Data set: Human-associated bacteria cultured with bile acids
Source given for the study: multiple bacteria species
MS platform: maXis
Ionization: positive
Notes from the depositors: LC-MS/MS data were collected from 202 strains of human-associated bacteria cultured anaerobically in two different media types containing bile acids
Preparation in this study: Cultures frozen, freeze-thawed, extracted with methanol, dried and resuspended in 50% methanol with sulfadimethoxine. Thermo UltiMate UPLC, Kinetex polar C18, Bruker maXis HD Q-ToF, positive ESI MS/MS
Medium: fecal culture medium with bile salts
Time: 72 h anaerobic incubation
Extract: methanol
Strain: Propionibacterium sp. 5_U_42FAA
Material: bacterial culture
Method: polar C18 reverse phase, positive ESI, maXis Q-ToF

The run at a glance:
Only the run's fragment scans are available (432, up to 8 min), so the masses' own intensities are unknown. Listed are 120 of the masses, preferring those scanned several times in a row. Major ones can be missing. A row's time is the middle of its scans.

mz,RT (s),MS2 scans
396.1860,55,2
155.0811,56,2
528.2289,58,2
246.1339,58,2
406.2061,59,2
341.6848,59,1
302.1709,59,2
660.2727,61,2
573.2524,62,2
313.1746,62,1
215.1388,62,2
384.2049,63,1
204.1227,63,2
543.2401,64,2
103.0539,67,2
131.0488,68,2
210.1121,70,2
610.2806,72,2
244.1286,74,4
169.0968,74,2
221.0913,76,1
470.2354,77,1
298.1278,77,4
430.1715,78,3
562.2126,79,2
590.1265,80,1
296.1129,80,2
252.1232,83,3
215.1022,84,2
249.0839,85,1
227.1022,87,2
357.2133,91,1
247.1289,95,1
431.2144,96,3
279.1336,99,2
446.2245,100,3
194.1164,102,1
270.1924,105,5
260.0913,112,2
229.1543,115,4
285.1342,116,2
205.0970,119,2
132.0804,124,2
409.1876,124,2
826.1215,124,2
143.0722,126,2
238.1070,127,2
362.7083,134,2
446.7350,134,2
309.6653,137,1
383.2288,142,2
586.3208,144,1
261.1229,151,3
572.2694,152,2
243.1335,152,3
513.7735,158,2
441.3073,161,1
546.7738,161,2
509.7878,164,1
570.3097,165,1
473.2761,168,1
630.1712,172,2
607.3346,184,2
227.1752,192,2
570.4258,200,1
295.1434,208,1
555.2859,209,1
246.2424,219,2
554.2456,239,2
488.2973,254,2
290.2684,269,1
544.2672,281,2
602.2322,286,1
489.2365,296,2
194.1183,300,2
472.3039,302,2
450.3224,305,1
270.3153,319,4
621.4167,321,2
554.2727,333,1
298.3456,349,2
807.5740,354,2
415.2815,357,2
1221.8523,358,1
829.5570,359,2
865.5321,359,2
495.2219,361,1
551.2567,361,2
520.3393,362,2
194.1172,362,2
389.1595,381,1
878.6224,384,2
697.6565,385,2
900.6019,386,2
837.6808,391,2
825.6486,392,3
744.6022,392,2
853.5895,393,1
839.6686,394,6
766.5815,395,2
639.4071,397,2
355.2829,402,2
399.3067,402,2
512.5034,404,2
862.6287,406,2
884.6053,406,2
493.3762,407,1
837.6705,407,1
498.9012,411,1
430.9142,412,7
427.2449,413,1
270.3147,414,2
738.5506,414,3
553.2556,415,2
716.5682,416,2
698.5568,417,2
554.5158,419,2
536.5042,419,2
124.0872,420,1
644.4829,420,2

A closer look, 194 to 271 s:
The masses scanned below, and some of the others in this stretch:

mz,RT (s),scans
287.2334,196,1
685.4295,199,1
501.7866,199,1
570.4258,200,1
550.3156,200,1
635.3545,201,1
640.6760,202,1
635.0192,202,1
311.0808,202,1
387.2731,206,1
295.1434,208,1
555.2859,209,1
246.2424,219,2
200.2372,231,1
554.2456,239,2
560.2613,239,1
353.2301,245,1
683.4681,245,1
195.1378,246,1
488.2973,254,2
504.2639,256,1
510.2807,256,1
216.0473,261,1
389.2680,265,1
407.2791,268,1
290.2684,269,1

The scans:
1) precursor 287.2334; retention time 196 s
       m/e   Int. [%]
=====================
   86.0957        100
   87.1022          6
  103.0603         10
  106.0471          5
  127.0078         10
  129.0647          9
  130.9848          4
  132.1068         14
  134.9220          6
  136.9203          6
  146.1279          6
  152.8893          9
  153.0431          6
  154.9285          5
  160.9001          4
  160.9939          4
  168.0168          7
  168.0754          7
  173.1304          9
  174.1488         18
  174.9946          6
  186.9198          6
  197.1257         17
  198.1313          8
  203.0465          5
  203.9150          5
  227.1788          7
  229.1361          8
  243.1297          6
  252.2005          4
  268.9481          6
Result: Peaks explained: 174.1488 C9H20NO2+, 86.0957 C5H12N+. Likely formula C15H30N2O3 ([M+H]+, ion C15H31N2O3+). (p = 0.77) Likely class: Carboxylic acids and derivatives.

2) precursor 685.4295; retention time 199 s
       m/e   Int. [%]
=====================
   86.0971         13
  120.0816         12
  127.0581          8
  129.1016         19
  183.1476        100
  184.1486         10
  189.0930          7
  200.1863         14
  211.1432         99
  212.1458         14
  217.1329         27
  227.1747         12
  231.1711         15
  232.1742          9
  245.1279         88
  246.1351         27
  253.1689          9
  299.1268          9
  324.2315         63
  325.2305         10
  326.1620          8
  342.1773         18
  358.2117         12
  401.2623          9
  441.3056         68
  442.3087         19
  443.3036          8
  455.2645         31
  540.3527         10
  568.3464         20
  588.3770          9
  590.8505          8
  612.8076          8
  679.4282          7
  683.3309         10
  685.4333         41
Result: Fragments: 441.3056 C22H41N4O5+, 245.1279 C14H17N2O2+, 211.1432 C11H19N2O2+. Tentatively CCC(C)C(NC(=O)C(NC(=O)C1CCCN1C(=O)C(Cc1ccccc1)NC(=O)C1CCCN1)C(C)CC)C(=O)NC(C(=O)O)C(C)C or a related isomer (C36H56N6O7, [M+H]+). (p = 0.52). Likely class: Polypeptides.
Candidates for C36H56N6O7 [M+H]+, with the chance of each:
CCC(C)C(NC(=O)C(NC(=O)C1CCCN1C(=O)C(Cc1ccccc1)NC(=O)C1CCCN1)C(C)CC)C(=O)NC(C(=O)O)C(C)C (0.15)
something else (0.85)

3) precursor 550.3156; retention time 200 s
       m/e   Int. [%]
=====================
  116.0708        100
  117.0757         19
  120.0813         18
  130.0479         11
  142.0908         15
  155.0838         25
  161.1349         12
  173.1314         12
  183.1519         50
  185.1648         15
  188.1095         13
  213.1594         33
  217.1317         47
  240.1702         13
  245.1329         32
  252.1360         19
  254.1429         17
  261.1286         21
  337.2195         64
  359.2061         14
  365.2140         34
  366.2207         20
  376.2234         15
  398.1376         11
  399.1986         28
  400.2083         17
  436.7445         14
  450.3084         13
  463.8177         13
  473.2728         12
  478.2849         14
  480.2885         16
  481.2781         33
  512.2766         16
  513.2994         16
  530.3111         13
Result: Fragments with one fitting formula: 173.1314 C13H17+, 120.0813 C8H10N+, 116.0708 C5H10NO2+. Commonly read as 120.0813 (phenylalanine immonium), though other structures fit. Formula: undetermined. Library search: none.

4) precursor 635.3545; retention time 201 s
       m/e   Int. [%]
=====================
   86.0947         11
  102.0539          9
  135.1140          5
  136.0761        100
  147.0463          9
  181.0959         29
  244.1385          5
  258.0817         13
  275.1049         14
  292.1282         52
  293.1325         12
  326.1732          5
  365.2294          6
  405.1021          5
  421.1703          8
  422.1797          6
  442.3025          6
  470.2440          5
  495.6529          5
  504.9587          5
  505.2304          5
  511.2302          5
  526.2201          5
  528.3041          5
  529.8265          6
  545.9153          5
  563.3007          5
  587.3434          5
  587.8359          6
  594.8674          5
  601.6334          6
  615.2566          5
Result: Fragments with one fitting formula: 136.0761 C8H10NO+, 102.0539 C4H8NO2+. Commonly read as 136.0761 (tyrosine immonium), though other structures fit. Formula: undetermined. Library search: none.

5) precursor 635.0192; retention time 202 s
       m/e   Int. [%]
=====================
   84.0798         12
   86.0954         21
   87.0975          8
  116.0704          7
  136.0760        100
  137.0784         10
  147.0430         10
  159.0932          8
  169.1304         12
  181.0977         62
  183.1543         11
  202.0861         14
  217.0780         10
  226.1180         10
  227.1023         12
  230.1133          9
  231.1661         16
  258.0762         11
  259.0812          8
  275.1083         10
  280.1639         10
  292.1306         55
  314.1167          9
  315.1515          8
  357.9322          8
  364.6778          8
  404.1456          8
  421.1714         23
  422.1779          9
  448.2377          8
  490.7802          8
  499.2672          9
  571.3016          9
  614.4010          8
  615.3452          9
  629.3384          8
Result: Fragments with one fitting formula: 136.0760 C8H10NO+, 116.0704 C5H10NO2+, 86.0954 C5H12N+, 84.0798 C5H10N+. Commonly read as 136.0760 (tyrosine immonium), 86.0954 (leucine or isoleucine immonium), though other structures fit. Formula: undetermined. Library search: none.

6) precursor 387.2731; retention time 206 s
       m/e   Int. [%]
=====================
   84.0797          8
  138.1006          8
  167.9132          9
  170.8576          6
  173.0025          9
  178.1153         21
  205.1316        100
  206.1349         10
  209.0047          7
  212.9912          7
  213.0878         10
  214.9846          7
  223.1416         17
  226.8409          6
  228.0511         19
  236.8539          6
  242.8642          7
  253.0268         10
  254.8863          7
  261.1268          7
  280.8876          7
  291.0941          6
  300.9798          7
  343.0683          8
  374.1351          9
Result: Best ion formula, uncertain: C20H36N4NaO2+. This scan alone may not settle the call. (p = 0.76)

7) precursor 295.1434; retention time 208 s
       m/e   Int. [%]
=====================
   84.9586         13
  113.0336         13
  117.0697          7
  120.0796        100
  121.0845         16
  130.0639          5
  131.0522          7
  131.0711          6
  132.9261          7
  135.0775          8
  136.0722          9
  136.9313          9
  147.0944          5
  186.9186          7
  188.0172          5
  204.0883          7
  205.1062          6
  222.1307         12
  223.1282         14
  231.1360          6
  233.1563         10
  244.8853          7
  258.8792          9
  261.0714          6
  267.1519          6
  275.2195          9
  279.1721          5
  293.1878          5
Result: Best ion formula, uncertain: C18H19N2O2+. This scan alone may not settle the call. (p = 0.88)

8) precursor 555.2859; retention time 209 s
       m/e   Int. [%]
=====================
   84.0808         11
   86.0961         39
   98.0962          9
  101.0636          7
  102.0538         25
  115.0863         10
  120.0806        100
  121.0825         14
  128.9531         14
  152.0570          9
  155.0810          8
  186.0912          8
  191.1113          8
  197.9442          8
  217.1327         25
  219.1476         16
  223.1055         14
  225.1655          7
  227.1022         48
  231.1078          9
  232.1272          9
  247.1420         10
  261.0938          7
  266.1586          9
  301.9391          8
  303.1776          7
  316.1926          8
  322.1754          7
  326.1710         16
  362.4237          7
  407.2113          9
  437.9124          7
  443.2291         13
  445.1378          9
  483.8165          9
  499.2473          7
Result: Fragments with one fitting formula: 120.0806 C8H10N+, 115.0863 C5H11N2O+, 102.0538 C4H8NO2+, 86.0961 C5H12N+, 84.0808 C5H10N+. Commonly read as 120.0806 (phenylalanine immonium), 86.0961 (leucine or isoleucine immonium), though other structures fit. Formula: undetermined. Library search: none.

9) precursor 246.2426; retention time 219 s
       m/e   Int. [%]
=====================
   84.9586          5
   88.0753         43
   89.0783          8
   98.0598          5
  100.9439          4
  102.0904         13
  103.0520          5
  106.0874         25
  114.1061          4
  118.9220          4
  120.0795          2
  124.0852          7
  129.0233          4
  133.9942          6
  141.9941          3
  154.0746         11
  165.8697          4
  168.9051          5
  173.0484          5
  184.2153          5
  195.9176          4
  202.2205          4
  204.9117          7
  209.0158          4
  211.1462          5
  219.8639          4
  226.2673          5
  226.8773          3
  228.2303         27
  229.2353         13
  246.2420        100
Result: Mass differences fit H2O to 228.2303. Assigned product ions: 228.2303 C14H30NO+, 102.0904 C5H12NO+, 88.0753 C4H10NO+. Composition C14H32NO2+; not identified further.

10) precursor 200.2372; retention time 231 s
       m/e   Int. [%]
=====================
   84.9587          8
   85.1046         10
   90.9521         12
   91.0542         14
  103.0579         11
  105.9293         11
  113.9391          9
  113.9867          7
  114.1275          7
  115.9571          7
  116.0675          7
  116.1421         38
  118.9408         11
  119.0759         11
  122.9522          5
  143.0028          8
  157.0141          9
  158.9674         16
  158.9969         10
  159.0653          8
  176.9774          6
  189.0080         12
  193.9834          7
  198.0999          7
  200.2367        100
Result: Assigned ions: 116.1421 C7H18N+, 114.1275 C7H16N+. Best ion formula, uncertain: C13H30N+.

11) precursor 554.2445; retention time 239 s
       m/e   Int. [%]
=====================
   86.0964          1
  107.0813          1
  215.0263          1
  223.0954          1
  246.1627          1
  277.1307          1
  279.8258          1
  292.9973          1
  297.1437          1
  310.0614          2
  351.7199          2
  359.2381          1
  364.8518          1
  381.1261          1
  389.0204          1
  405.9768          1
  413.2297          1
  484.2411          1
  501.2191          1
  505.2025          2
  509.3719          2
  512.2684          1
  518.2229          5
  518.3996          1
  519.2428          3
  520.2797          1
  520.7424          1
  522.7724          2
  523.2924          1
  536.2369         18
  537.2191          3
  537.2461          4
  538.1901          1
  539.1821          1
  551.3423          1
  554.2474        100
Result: Mass differences fit 2 H2O to 518.2229. Fragments with one fitting formula: 107.0813 C3H11N2O2+, 86.0964 C5H12N+. Formula candidates: C21H36F3N7O5P+, score 0.23. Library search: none.

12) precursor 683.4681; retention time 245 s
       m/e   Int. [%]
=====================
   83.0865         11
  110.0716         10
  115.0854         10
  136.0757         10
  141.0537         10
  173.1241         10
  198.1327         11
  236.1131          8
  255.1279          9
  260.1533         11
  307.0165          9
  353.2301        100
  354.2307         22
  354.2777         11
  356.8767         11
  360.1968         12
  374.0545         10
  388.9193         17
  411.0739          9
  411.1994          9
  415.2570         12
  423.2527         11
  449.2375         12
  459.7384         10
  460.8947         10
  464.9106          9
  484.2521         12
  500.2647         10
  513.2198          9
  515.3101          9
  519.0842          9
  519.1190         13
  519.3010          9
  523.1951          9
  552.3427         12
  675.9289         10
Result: Fragments with one fitting formula: 136.0757 C8H10NO+, 115.0854 C5H11N2O+. Formula: undetermined. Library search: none.

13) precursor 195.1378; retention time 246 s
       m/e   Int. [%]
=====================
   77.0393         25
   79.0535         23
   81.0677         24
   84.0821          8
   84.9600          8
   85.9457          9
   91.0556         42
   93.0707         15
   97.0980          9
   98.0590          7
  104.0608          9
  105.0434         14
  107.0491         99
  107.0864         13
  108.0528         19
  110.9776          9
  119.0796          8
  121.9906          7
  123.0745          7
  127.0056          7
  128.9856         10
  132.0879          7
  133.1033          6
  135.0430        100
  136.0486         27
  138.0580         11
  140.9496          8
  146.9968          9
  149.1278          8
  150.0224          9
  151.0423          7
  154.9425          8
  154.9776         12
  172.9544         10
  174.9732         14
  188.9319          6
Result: Fragments: 107.0491 C7H7O+, 79.0535 C6H7+, 77.0393 C6H5+. Best ion formula, uncertain: C12H19O2+. Much of the strong signal is not assigned to this ion.

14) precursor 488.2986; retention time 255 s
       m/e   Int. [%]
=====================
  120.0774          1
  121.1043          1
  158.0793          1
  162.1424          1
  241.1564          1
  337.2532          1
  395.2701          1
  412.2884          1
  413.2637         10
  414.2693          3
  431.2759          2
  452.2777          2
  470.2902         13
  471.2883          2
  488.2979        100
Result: Mass differences fit 2 H2O to 452.2777, C2H5NO2 to 413.2637. Composition C26H43NNaO6+; not identified further. This scan alone may not settle the call.

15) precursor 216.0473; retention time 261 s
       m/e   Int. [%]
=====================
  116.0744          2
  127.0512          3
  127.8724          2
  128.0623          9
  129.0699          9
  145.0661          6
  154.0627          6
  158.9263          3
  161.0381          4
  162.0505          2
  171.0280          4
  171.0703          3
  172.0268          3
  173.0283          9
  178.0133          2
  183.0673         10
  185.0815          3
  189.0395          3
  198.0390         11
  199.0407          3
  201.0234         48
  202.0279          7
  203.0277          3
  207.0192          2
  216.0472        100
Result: Likely formula C12H9NOS ([M+H]+, ion C12H10NOS+). This scan alone may not settle the call. (p = 0.77)

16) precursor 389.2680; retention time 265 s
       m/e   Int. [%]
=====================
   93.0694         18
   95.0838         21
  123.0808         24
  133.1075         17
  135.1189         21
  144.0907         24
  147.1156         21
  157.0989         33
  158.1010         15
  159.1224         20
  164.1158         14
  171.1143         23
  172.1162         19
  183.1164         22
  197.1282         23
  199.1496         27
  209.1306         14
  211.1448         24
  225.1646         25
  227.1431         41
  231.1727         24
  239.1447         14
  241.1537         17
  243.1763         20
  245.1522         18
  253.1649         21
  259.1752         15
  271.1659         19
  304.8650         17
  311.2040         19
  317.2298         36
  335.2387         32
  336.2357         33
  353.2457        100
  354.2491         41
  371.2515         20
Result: Mass differences fit 2 H2O to 353.2457. Fragment formulas: 353.2457 C24H33O2+, 231.1727 C16H23O+, 227.1431 C16H19O+, 183.1164 C14H15+, 147.1156 C11H15+, 123.0808 C8H11O+. Likely formula C24H36O4 ([M+H]+, ion C24H37O4+). Much of the strong signal is not assigned to this ion.

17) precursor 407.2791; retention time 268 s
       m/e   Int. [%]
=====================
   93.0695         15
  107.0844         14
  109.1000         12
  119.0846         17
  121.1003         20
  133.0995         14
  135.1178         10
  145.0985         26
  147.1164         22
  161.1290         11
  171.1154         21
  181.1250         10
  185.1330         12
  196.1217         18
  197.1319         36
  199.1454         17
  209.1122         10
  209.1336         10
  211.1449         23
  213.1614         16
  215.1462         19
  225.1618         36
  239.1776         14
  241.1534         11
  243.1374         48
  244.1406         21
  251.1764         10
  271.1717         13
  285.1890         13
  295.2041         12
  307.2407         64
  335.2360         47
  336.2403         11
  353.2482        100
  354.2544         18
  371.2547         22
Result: Assigned product ions: 353.2482 C24H33O2+, 307.2407 C23H31+. Tentatively 3-alpha-7-beta-12-keto, CC(CCC(=O)O)C1CCC2C3C(O)CC4CC(O)CCC4(C)C3CC(=O)C12C (C24H38O5, [M+H]+). (p = 0.63).
Candidates for C24H38O5 [M+H]+, with the chance of each:
3-alpha-7-beta-12-keto, CC(CCC(=O)O)C1CCC2C3C(O)CC4CC(O)CCC4(C)C3CC(=O)C12C (0.63)
CC(CCC(=O)O)C1CC(=O)C2C3CCC4CC(O)CCC4(C)C3CC(O)C12C (0.05)
something else (0.32)

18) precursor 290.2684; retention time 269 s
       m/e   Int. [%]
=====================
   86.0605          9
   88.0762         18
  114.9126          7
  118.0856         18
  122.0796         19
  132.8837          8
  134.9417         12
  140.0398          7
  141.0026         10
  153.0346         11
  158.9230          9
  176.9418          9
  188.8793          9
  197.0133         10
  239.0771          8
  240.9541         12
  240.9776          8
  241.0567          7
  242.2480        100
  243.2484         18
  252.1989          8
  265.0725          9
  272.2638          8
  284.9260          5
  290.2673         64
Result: Fragments: 242.2480 C15H32NO+, 118.0856 C5H12NO2+, 88.0762 C4H10NO+. Best ion formula, uncertain: C16H36NO3+. (p = 0.56)

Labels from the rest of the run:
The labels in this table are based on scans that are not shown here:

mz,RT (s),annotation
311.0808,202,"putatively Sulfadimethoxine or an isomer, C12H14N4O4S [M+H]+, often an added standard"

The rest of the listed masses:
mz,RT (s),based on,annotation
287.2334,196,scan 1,probably C15H30N2O3 [M+H]+
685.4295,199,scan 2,"tentatively CCC(C)C(NC(=O)C(NC(=O)C1CCCN1C(=O)C(Cc1ccccc1)NC(=O)C1CCCN1)C(C)CC)C(=O)NC(C(=O)O)C(C)C or an isomer, C36H56N6O7 [M+H]+"
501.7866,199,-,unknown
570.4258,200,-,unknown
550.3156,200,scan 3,unknown
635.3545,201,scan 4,unknown
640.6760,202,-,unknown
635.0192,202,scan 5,unknown
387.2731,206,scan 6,tentatively C20H36N4NaO2+
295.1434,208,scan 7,tentatively C18H19N2O2+
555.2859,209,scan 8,unknown
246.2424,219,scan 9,probably C14H32NO2+
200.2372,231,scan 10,tentatively C13H30N+
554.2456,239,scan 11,unknown
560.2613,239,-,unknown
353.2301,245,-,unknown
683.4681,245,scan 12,unknown
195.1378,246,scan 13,tentatively C12H19O2+ (the spectrum may be mixed)
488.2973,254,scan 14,probably C26H43NNaO6+
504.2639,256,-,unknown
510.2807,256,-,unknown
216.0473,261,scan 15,probably C12H9NOS [M+H]+
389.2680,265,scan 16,probably C24H36O4 [M+H]+ (the spectrum may be mixed)
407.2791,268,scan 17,"tentatively 3-alpha-7-beta-12-keto, C24H38O5 [M+H]+"
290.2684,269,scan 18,tentatively C16H36NO3+